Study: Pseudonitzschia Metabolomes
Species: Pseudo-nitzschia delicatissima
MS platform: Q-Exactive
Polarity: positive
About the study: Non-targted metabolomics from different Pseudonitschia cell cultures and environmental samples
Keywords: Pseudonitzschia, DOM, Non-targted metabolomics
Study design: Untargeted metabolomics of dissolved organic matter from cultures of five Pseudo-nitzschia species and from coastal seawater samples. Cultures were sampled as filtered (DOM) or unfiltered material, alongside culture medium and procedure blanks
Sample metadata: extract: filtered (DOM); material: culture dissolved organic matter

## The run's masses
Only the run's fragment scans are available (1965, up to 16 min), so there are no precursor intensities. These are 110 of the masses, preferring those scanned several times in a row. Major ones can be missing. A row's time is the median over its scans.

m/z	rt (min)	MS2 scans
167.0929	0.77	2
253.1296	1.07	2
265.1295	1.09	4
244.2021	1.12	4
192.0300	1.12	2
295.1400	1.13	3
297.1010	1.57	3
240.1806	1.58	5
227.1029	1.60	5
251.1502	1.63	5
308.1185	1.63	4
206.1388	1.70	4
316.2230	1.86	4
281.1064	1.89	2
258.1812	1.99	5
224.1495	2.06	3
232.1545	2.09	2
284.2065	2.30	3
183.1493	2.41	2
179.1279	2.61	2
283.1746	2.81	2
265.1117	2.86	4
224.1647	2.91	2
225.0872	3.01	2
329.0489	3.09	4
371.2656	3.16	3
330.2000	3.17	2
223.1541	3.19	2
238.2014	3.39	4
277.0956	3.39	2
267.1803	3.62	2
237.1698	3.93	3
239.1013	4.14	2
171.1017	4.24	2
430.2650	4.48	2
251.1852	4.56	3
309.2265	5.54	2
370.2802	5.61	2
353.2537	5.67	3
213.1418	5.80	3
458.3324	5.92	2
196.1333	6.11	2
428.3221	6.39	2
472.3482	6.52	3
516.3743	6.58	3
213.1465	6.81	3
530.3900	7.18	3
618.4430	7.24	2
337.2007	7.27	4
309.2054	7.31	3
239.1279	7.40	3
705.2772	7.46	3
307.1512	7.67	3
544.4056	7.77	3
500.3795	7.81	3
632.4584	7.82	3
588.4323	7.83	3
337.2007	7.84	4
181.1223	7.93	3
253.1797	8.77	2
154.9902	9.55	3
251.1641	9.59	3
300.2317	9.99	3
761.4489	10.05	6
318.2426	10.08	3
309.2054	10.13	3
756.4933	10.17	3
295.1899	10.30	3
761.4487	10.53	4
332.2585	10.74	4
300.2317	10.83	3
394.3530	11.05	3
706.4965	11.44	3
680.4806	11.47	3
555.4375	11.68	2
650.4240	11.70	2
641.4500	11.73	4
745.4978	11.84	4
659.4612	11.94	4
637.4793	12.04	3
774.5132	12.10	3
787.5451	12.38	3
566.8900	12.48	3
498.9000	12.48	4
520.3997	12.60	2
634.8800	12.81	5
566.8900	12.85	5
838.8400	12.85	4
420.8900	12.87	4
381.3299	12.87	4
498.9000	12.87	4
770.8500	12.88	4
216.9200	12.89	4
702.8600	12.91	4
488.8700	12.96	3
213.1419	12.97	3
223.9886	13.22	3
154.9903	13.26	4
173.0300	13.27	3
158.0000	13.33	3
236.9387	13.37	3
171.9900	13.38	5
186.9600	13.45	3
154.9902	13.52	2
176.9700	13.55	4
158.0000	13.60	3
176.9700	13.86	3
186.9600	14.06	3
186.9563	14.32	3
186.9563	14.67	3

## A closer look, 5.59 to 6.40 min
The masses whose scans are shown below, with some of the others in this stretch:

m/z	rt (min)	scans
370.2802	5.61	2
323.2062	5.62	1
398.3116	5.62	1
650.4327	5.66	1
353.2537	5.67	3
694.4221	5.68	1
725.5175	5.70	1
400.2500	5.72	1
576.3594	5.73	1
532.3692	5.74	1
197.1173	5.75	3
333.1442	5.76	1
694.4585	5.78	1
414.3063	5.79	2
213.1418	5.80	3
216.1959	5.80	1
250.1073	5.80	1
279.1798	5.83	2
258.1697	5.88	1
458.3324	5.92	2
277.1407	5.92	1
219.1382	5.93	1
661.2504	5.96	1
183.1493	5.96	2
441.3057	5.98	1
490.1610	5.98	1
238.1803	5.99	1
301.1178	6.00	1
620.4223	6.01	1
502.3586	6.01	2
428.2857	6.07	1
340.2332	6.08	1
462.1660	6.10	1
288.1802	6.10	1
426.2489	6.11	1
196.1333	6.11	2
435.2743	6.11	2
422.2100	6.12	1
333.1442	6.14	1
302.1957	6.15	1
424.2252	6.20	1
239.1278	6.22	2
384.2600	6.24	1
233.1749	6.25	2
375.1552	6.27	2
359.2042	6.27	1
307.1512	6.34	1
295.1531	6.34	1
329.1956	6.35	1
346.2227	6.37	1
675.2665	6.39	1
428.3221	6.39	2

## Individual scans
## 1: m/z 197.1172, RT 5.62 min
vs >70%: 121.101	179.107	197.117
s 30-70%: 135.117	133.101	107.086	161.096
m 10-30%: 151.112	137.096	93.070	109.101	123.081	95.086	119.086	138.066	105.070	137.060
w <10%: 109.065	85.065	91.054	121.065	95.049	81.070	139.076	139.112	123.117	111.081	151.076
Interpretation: The ion is C11H17O3+. (p = 1.00).
Fragment ions:
- 81.070 C6H9+ (loss of C5H8O3)
- 85.065 C5H9O+ (loss of C6H8O2)
- 91.054 C7H7+ (loss of C4H10O3)
- 93.070 C7H9+ (loss of C4H8O3)
- 95.049 C6H7O+ (loss of C5H10O2)
- 95.086 C7H11+ (loss of C4H6O3)
- 105.070 C8H9+ (loss of C3H8O3)
- 107.086 C8H11+ (loss of C3H6O3)
- 109.065 C7H9O+ (loss of C4H8O2)
- 109.101 C8H13+ (loss of C3H4O3)
- 111.081 C7H11O+ (loss of C4H6O2)
- 119.086 C9H11+ (loss of C2H6O3)
- 121.065 C8H9O+ (loss of C3H8O2)
- 121.101 C9H13+ (loss of C2H4O3)
- 123.081 C8H11O+ (loss of C3H6O2)
- 123.117 C9H15+ (loss of C2H2O3)
- 133.101 C10H13+ (loss of CH2O2 + H2O)
- 135.117 C10H15+ (loss of CH2O3)
- 137.060 C8H9O2+ (loss of C3H8O)
- 137.096 C9H13O+ (loss of C2H4O2)
- 139.076 C8H11O2+ (loss of C3H6O)
- 139.112 C9H15O+ (loss of C2H2O2)
- 151.076 C9H11O2+ (loss of C2H6O)
- 151.112 C10H15O+ (loss of CH2O2)
- 161.096 C11H13O+ (loss of 2 H2O)
- 179.107 C11H15O2+ (loss of H2O)
- 197.117 precursor

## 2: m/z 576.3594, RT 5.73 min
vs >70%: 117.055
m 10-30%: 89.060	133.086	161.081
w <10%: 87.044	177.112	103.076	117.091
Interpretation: Likely formula C25H50O13 ([M+NH4]+, ion C25H54NO13+). (p = 0.98).
Ranked candidates for C25H50O13 [M+NH4]+:
- CCOCCOCCOCCOCCOCCOCCOCCOCCOCCOCCOCC(=O)OC, p=29%
- CCOC(=O)CCOCCOCCOCCOCCOCCOCCOCCOCCOCCOCCO, p=6%
- none of these, p=65%
Fragment ions:
- 87.044 C4H7O2+
- 89.060 C4H9O2+
- 103.076 C5H11O2+
- 117.055 C5H9O3+
- 133.086 C6H13O3+
- 161.081 C7H13O4+
- 177.112 C8H17O4+

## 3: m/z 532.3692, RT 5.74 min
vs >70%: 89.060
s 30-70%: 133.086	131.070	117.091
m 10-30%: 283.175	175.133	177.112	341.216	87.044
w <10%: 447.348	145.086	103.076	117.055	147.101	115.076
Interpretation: Likely formula C24H50O11 ([M+NH4]+, ion C24H54NO11+). (p = 0.99).
Ranked candidates for C24H50O11 [M+NH4]+:
- CC(CO)OCC(C)OCC(C)OCC(C)OCCOCCOCCOCCOCCOCCO (in silico), p=16%
- none of these, p=84%
Fragment ions:
- 87.044 C4H7O2+
- 89.060 C4H9O2+
- 103.076 C5H11O2+
- 115.076 C6H11O2+
- 117.055 C5H9O3+
- 117.091 C6H13O2+
- 131.070 C6H11O3+
- 133.086 C6H13O3+
- 145.086 C7H13O3+
- 147.101 C7H15O3+
- 175.133 C9H19O3+
- 177.112 C8H17O4+
- 283.175 C12H27O7+
- 341.216 C15H33O8+ (loss of C9H21NO3)

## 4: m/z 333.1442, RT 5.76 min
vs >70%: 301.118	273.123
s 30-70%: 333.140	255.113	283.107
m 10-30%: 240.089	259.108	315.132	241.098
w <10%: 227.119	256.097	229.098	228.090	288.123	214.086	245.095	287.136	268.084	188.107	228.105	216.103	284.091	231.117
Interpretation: Likely formula C17H20N2O5 ([M+H]+, ion C17H21N2O5+). (p = 0.87).
Fragment ions:
- 214.086 C13H12NO2+ (loss of C4H9NO3)
- 229.098 C13H13N2O2+ (loss of C4H8O3)
- 240.089 C14H12N2O2+•
- 241.098 C14H13N2O2+ (loss of C3H8O3)
- 255.113 C15H15N2O2+ (loss of C2H6O3)
- 256.097 C15H14NO3+ (loss of C2H7NO2)
- 259.108 C14H15N2O3+ (loss of C3H6O2)
- 273.123 C15H17N2O3+ (loss of C2H4O2)
- 283.107 C16H15N2O3+
- 288.123 C16H18NO4+ (loss of CH3NO)
- 301.118 C16H17N2O4+ (loss of CH4O)

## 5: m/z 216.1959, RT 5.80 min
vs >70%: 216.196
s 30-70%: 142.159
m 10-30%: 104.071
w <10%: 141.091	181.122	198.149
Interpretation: Likely formula C12H25NO2 ([M+H]+, ion C12H26NO2+). (p = 0.97).
Fragment ions:
- 104.071 C4H10NO2+ (loss of C8H16)
- 142.159 C9H20N+ (loss of C3H6O2)
- 216.196 precursor

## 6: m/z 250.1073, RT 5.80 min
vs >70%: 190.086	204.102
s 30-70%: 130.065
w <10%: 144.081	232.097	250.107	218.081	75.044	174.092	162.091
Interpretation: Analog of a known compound (O=C(O)CC(NC(Cc1ccccc1)C(=O)O)C(=O)O); mass difference -31.9898, -O2. (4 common, 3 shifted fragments) Ion C13H16NO4+, neutral C13H15NO4. The link is tentative.
Fragment ions:
- 130.065 C9H8N+ (loss of C4H8O4)
- 144.081 C10H10N+ (loss of C3H6O4)
- 190.086 C11H12NO2+ (loss of C2H4O2)
- 204.102 C12H14NO2+ (loss of CH2O2)
- 218.081 C12H12NO3+ (loss of CH4O)
- 250.107 precursor

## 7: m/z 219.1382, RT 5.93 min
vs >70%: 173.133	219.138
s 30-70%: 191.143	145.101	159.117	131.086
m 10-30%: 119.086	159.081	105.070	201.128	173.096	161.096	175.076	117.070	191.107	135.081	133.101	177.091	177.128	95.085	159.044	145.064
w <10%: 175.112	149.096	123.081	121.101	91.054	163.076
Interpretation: The ion is C14H19O2+. (p = 1.00).
Fragment ions:
- 91.054 C7H7+ (loss of C7H12O2)
- 95.085 C7H11+ (loss of C7H8O2)
- 105.070 C8H9+ (loss of C6H10O2)
- 117.070 C9H9+ (loss of C5H10O2)
- 119.086 C9H11+ (loss of C5H8O2)
- 121.101 C9H13+ (loss of C5H6O2)
- 123.081 C8H11O+ (loss of C6H8O)
- 131.086 C10H11+ (loss of C4H8O2)
- 133.101 C10H13+ (loss of C4H6O2)
- 135.081 C9H11O+ (loss of C5H8O)
- 145.064 C10H9O+ (loss of C4H10O)
- 145.101 C11H13+ (loss of C3H6O2)
- 149.096 C10H13O+ (loss of C4H6O)
- 159.081 C11H11O+ (loss of C3H8O)
- 159.117 C12H15+ (loss of C2H4O2)
- 161.096 C11H13O+ (loss of C3H6O)
- 163.076 C10H11O2+ (loss of C4H8)
- 173.096 C12H13O+ (loss of C2H6O)
- 173.133 C13H17+ (loss of CH2O2)
- 175.076 C11H11O2+ (loss of C3H8)
- 175.112 C12H15O+ (loss of C2H4O)
- 177.091 C11H13O2+ (loss of C3H6)
- 177.128 C12H17O+ (loss of C2H2O)
- 191.107 C12H15O2+ (loss of C2H4)
- 191.143 C13H19O+ (loss of CO)
- 201.128 C14H17O+ (loss of H2O)
- 219.138 precursor

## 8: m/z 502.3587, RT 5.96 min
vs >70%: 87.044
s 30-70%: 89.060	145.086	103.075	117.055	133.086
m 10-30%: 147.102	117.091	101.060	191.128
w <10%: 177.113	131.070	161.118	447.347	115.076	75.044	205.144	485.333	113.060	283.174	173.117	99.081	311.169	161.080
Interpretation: Likely formula C23H48O10 ([M+NH4]+, ion C23H52NO10+). (p = 0.94).
Fragment ions:
- 75.044 C3H7O2+
- 87.044 C4H7O2+
- 89.060 C4H9O2+
- 99.081 C6H11O+
- 101.060 C5H9O2+
- 103.075 C5H11O2+
- 113.060 C6H9O2+
- 115.076 C6H11O2+
- 117.055 C5H9O3+
- 117.091 C6H13O2+
- 131.070 C6H11O3+
- 133.086 C6H13O3+
- 145.086 C7H13O3+
- 147.102 C7H15O3+
- 161.118 C8H17O3+
- 173.117 C9H17O3+
- 177.113 C8H17O4+
- 191.128 C9H19O4+
- 205.144 C10H21O4+
- 283.174 C12H27O7+
- 485.333 C23H49O10+ (loss of NH3)

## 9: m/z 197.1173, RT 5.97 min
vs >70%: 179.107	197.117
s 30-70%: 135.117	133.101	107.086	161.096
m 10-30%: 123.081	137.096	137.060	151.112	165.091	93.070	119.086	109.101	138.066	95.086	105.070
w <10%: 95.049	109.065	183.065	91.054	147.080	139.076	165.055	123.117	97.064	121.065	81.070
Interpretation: The ion is C11H17O3+. (p = 1.00).
Fragment ions:
- 81.070 C6H9+ (loss of C5H8O3)
- 91.054 C7H7+ (loss of C4H10O3)
- 93.070 C7H9+ (loss of C4H8O3)
- 95.049 C6H7O+ (loss of C5H10O2)
- 95.086 C7H11+ (loss of C4H6O3)
- 97.064 C6H9O+ (loss of C5H8O2)
- 105.070 C8H9+ (loss of C3H8O3)
- 107.086 C8H11+ (loss of C3H6O3)
- 109.065 C7H9O+ (loss of C4H8O2)
- 109.101 C8H13+ (loss of C3H4O3)
- 119.086 C9H11+ (loss of C2H6O3)
- 121.065 C8H9O+ (loss of C3H8O2)
- 123.081 C8H11O+ (loss of C3H6O2)
- 123.117 C9H15+ (loss of C2H2O3)
- 133.101 C10H13+ (loss of CH2O2 + H2O)
- 135.117 C10H15+ (loss of CH2O3)
- 137.060 C8H9O2+ (loss of C3H8O)
- 137.096 C9H13O+ (loss of C2H4O2)
- 139.076 C8H11O2+ (loss of C3H6O)
- 147.080 C10H11O+
- 151.112 C10H15O+ (loss of CH2O2)
- 161.096 C11H13O+ (loss of 2 H2O)
- 165.091 C10H13O2+ (loss of CH4O)
- 179.107 C11H15O2+ (loss of H2O)
- 197.117 precursor

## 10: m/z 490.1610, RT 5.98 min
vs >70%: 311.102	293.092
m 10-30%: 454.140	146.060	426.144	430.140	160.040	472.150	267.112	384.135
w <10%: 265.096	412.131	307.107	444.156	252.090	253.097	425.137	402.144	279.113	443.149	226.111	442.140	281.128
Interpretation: Likely formula C26H23N3O7 ([M+H]+, ion C26H24N3O7+). (p = 0.97).
Fragment ions:
- 146.060 C9H8NO+
- 160.040 C9H6NO2+
- 253.097 C15H13N2O2+
- 267.112 C16H15N2O2+
- 279.113 C17H15N2O2+
- 281.128 C17H17N2O2+
- 293.092 C17H13N2O3+ (loss of C9H11NO4)
- 307.107 C18H15N2O3+ (loss of C8H9NO4)
- 311.102 C17H15N2O4+ (loss of C9H9NO3)
- 384.135 C23H18N3O3+ (loss of C3H6O4)
- 402.144 C23H20N3O4+ (loss of C3H4O3)
- 426.144 C25H20N3O4+ (loss of CH2O2 + H2O)
- 430.140 C24H20N3O5+ (loss of C2H4O2)
- 442.140 C25H20N3O5+ (loss of CH4O2)
- 444.156 C25H22N3O5+ (loss of CH2O2)
- 454.140 C26H20N3O5+ (loss of 2 H2O)
- 472.150 C26H22N3O6+ (loss of H2O)

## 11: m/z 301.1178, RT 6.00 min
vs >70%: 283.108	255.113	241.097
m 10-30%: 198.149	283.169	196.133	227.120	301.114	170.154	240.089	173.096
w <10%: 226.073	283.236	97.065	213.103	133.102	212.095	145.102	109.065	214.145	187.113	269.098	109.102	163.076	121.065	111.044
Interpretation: The ion is C16H17N2O4+. (p = 1.00).
Fragment ions:
- 97.065 C6H9O+
- 109.065 C7H9O+ (loss of C9H8N2O3)
- 109.102 C8H13+ (loss of C8H4N2O4)
- 121.065 C8H9O+ (loss of C8H8N2O3)
- 133.102 C10H13+ (loss of C6H4N2O4)
- 145.102 C11H13+ (loss of C5H4N2O4)
- 163.076 C10H11O2+ (loss of C6H6N2O2)
- 173.096 C12H13O+ (loss of C4H4N2O3)
- 187.113 C13H15O+ (loss of C3H2N2O3)
- 213.103 C13H13N2O+ (loss of C3H4O3)
- 240.089 C14H12N2O2+•
- 241.097 C14H13N2O2+ (loss of C2H4O2)
- 255.113 C15H15N2O2+ (loss of CH2O2)
- 283.108 C16H15N2O3+ (loss of H2O)

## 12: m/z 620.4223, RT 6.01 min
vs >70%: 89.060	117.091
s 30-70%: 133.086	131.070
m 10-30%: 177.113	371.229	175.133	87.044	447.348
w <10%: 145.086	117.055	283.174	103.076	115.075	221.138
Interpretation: Likely formula C28H58O13 ([M+NH4]+, ion C28H62NO13+). (p = 0.99).
Ranked candidates for C28H58O13 [M+NH4]+:
- CC(CO)OCC(C)OCC(C)OCC(C)OCCOCCOCCOCCOCCOCCOCCOCCO (in silico), p=10%
- none of these, p=90%
Fragment ions:
- 87.044 C4H7O2+
- 89.060 C4H9O2+
- 117.055 C5H9O3+
- 117.091 C6H13O2+
- 131.070 C6H11O3+
- 133.086 C6H13O3+
- 145.086 C7H13O3+
- 175.133 C9H19O3+
- 177.113 C8H17O4+
- 371.229 C16H35O9+

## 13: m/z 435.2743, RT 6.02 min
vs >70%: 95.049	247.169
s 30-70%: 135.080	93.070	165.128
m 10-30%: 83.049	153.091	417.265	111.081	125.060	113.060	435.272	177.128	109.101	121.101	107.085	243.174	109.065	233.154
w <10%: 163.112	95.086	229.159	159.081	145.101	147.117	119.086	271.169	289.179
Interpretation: The ion is C25H39O6+. (p = 0.97).
Fragment ions:
- 83.049 C5H7O+
- 93.070 C7H9+
- 95.049 C6H7O+
- 95.086 C7H11+
- 107.085 C8H11+
- 109.065 C7H9O+
- 109.101 C8H13+
- 111.081 C7H11O+
- 113.060 C6H9O2+
- 119.086 C9H11+
- 121.101 C9H13+
- 125.060 C7H9O2+
- 135.080 C9H11O+
- 145.101 C11H13+
- 147.117 C11H15+
- 153.091 C9H13O2+
- 159.081 C11H11O+
- 163.112 C11H15O+
- 165.128 C11H17O+
- 177.128 C12H17O+
- 229.159 C16H21O+
- 233.154 C15H21O2+
- 243.174 C17H23O+ (loss of C8H16O5)
- 247.169 C16H23O2+ (loss of C9H16O4)
- 271.169 C18H23O2+ (loss of C7H16O4)
- 417.265 C25H37O5+ (loss of H2O)
- 435.272 precursor

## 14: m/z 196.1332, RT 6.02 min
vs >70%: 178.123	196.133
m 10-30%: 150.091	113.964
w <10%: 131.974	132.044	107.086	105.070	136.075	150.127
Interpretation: The ion is C11H18NO2+. (p = 1.00).
Fragment ions:
- 107.086 C8H11+ (loss of C3H7NO2)
- 150.091 C9H12NO+ (loss of C2H6O)
- 178.123 C11H16NO+ (loss of H2O)
- 196.133 precursor

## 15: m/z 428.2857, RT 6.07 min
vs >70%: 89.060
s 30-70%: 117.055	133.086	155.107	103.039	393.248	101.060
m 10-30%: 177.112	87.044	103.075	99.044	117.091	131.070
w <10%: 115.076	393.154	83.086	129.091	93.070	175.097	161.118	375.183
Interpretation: Likely formula C19H38O9 ([M+NH4]+, ion C19H42NO9+). (p = 0.94).
Fragment ions:
- 83.086 C6H11+
- 87.044 C4H7O2+
- 89.060 C4H9O2+
- 99.044 C5H7O2+
- 101.060 C5H9O2+
- 103.039 C4H7O3+
- 103.075 C5H11O2+
- 115.076 C6H11O2+
- 117.055 C5H9O3+
- 117.091 C6H13O2+
- 131.070 C6H11O3+
- 133.086 C6H13O3+
- 155.107 C9H15O2+
- 177.112 C8H17O4+
- 393.248 C19H37O8+ (loss of H2O + NH3)

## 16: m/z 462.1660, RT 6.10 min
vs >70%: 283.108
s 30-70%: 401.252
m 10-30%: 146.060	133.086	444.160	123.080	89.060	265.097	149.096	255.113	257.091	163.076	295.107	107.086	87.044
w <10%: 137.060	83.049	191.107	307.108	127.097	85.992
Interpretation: Likely formula C25H23N3O6 ([M+H]+, ion C25H24N3O6+). (p = 0.72).
Fragment ions:
- 83.049 C5H7O+
- 87.044 C4H7O2+
- 107.086 C8H11+
- 123.080 C8H11O+
- 137.060 C8H9O2+
- 146.060 C9H8NO+
- 149.096 C10H13O+
- 163.076 C10H11O2+
- 191.107 C12H15O2+
- 255.113 C15H15N2O2+
- 265.097 C16H13N2O2+ (loss of C9H11NO4)
- 283.108 C16H15N2O3+ (loss of C9H9NO3)
- 307.108 C18H15N2O3+ (loss of C7H9NO3)

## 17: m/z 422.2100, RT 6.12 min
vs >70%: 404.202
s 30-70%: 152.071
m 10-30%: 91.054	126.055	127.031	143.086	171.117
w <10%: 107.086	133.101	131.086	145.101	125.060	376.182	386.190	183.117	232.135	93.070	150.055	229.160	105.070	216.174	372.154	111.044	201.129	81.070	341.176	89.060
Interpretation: Tentative formulas, best first: C29H28NO2+ 0.67. Assuming C29H28NO2+: fragments: 404.202 C29H26NO+, 386.190 C29H24N+, 183.117 C14H15+, 171.117 C13H15+, 152.071 C8H10NO2+, 150.055 C8H8NO2+, 145.101 C11H13+, 143.086 C11H11+, 133.101 C10H13+, 131.086 C10H11+, 126.055 C6H8NO2+, 125.060 C7H9O2+, 111.044 C6H7O2+, 107.086 C8H11+, 105.070 C8H9+, 93.070 C7H9+, 91.054 C7H7+, 81.070 C6H9+.

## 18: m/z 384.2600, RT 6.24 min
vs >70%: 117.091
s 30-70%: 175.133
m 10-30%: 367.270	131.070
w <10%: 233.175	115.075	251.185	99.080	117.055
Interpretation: Tentative formulas, best first: C17H38NO8+ 0.37. Fragments with one fitting formula: 131.070 C6H11O3+, 117.091 C6H13O2+, 115.075 C6H11O2+.

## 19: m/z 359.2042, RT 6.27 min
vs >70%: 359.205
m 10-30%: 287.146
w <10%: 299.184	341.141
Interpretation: Ion formula probably C16H32NaO7+. (p = 0.89).
Fragment ions:
- 287.146 C12H24NaO6+ (loss of C4H8O)
- 299.184 C14H28NaO5+ (loss of C2H4O2)
- 359.205 precursor

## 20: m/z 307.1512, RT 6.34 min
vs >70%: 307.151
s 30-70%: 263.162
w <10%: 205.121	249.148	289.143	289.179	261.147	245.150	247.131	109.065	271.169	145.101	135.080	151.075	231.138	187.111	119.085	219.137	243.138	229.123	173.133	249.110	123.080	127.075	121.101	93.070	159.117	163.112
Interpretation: Likely formula C15H24O5 ([M+Na]+, ion C15H24NaO5+). (p = 0.87).
Fragment ions:
- 93.070 C7H9+
- 109.065 C7H9O+ (loss of C8H15NaO4)
- 119.085 C9H11+ (loss of C6H13NaO5)
- 121.101 C9H13+ (loss of C6H11NaO5)
- 123.080 C8H11O+ (loss of C7H13NaO4)
- 127.075 C7H11O2+ (loss of C8H13NaO3)
- 135.080 C9H11O+ (loss of C6H13NaO4)
- 145.101 C11H13+
- 151.075 C9H11O2+ (loss of C6H13NaO3)
- 159.117 C12H15+
- 163.112 C11H15O+ (loss of C4H9NaO4)
- 173.133 C13H17+
- 187.111 C13H15O+
- 205.121 C11H18NaO2+ (loss of C4H6O3)
- 219.137 C14H19O2+
- 229.123 C15H17O2+
- 231.138 C15H19O2+
- 245.150 C14H22NaO2+ (loss of CH2O3)
- 247.131 C13H20NaO3+ (loss of C2H4O2)
- 249.110 C12H18NaO4+ (loss of C3H6O)
- 249.148 C15H21O3+
- 261.147 C14H22NaO3+ (loss of CH2O2)
- 263.162 C14H24NaO3+ (loss of CO2)
- 307.151 precursor

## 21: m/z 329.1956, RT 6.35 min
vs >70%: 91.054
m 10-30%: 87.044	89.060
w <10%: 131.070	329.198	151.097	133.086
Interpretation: Ion formula probably C17H29O6+. (p = 0.78).
Fragment ions:
- 87.044 C4H7O2+
- 89.060 C4H9O2+
- 91.054 C7H7+
- 131.070 C6H11O3+ (loss of C11H18O3)
- 133.086 C6H13O3+ (loss of C11H16O3)
- 151.097 C6H15O4+ (loss of C11H14O2)
- 329.198 precursor

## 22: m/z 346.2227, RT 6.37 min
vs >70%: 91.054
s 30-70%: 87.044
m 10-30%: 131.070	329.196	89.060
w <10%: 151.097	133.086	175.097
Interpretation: Tentatively OCCOCCOCCOCCOCCOCc1ccccc1 (C17H28O6, [M+NH4]+). (p = 0.68).
Ranked candidates for C17H28O6 [M+NH4]+:
- OCCOCCOCCOCCOCCOCc1ccccc1, p=68%
- none of these, p=32%
Fragment ions:
- 87.044 C4H7O2+
- 89.060 C4H9O2+
- 91.054 C7H7+
- 131.070 C6H11O3+
- 133.086 C6H13O3+
- 151.097 C6H15O4+ (loss of C11H17NO2)
- 329.196 C17H29O6+ (loss of NH3)

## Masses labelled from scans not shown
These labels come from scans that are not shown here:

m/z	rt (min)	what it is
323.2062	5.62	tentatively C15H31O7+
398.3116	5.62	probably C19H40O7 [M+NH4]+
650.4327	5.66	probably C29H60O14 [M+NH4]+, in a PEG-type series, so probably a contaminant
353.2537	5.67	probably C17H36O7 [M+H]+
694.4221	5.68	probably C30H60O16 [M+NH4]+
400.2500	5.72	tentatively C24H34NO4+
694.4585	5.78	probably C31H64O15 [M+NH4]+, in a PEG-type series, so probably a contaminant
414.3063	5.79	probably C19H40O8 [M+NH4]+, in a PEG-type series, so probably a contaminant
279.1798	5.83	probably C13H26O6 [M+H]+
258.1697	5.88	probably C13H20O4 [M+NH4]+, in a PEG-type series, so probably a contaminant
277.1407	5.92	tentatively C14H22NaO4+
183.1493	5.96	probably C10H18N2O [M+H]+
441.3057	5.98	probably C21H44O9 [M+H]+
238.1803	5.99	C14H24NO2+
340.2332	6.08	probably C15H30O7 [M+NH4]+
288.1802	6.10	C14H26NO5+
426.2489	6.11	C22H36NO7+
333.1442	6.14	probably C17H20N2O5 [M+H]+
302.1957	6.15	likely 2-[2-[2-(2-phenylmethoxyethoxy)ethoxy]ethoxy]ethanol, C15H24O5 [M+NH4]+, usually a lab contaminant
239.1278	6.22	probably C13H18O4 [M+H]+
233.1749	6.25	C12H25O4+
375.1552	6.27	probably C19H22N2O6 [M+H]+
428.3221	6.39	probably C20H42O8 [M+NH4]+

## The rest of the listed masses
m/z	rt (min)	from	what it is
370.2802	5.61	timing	probably [M+NH4]+ of the molecule that gives 353.2537 (C17H36O7)
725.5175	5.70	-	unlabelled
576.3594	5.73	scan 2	probably C25H50O13 [M+NH4]+
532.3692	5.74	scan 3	probably C24H50O11 [M+NH4]+, in a PEG-type series, so probably a contaminant
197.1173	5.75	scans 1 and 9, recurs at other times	C11H17O3+ (perhaps background, or a peak's tail)
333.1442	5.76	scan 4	probably C17H20N2O5 [M+H]+
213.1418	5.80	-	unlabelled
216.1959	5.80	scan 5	probably C12H25NO2 [M+H]+
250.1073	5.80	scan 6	C13H16NO4+
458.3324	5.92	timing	probably [M+NH4]+ of the molecule that gives 441.3057 (C21H44O9)
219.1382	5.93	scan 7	C14H19O2+
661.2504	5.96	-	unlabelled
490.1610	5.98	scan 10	probably C26H23N3O7 [M+H]+
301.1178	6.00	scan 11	C16H17N2O4+
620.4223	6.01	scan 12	probably C28H58O13 [M+NH4]+
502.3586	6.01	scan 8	probably C23H48O10 [M+NH4]+, in a PEG-type series, so probably a contaminant
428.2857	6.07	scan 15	probably C19H38O9 [M+NH4]+
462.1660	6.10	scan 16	probably C25H23N3O6 [M+H]+
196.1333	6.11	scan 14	C11H18NO2+
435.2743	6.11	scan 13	C25H39O6+
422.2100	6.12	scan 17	unlabelled
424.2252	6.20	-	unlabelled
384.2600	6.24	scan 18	unlabelled
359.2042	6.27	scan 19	tentatively C16H32NaO7+
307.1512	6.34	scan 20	probably C15H24O5 [M+Na]+
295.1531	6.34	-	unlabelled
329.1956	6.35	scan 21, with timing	probably [M+H]+ of the molecule that gives 346.2227 (tentatively OCCOCCOCCOCCOCCOCc1ccccc1), usually a lab contaminant
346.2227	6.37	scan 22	tentatively OCCOCCOCCOCCOCCOCc1ccccc1, C17H28O6 [M+NH4]+, usually a lab contaminant
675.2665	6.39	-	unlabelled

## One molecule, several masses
- At 5.67 min, 2 masses probably come from one molecule, C17H36O7: 353.2537 [M+H]+ and 370.2802 [M+NH4]+.
- At 5.98 min, 2 masses probably come from one molecule, C21H44O9: 441.3057 [M+H]+ and 458.3324 [M+NH4]+.
- At 6.37 min, 2 masses probably come from one molecule, tentatively OCCOCCOCCOCCOCCOCc1ccccc1 (C17H28O6), usually a lab contaminant: 346.2227 [M+NH4]+ and 329.1956 [M+H]+.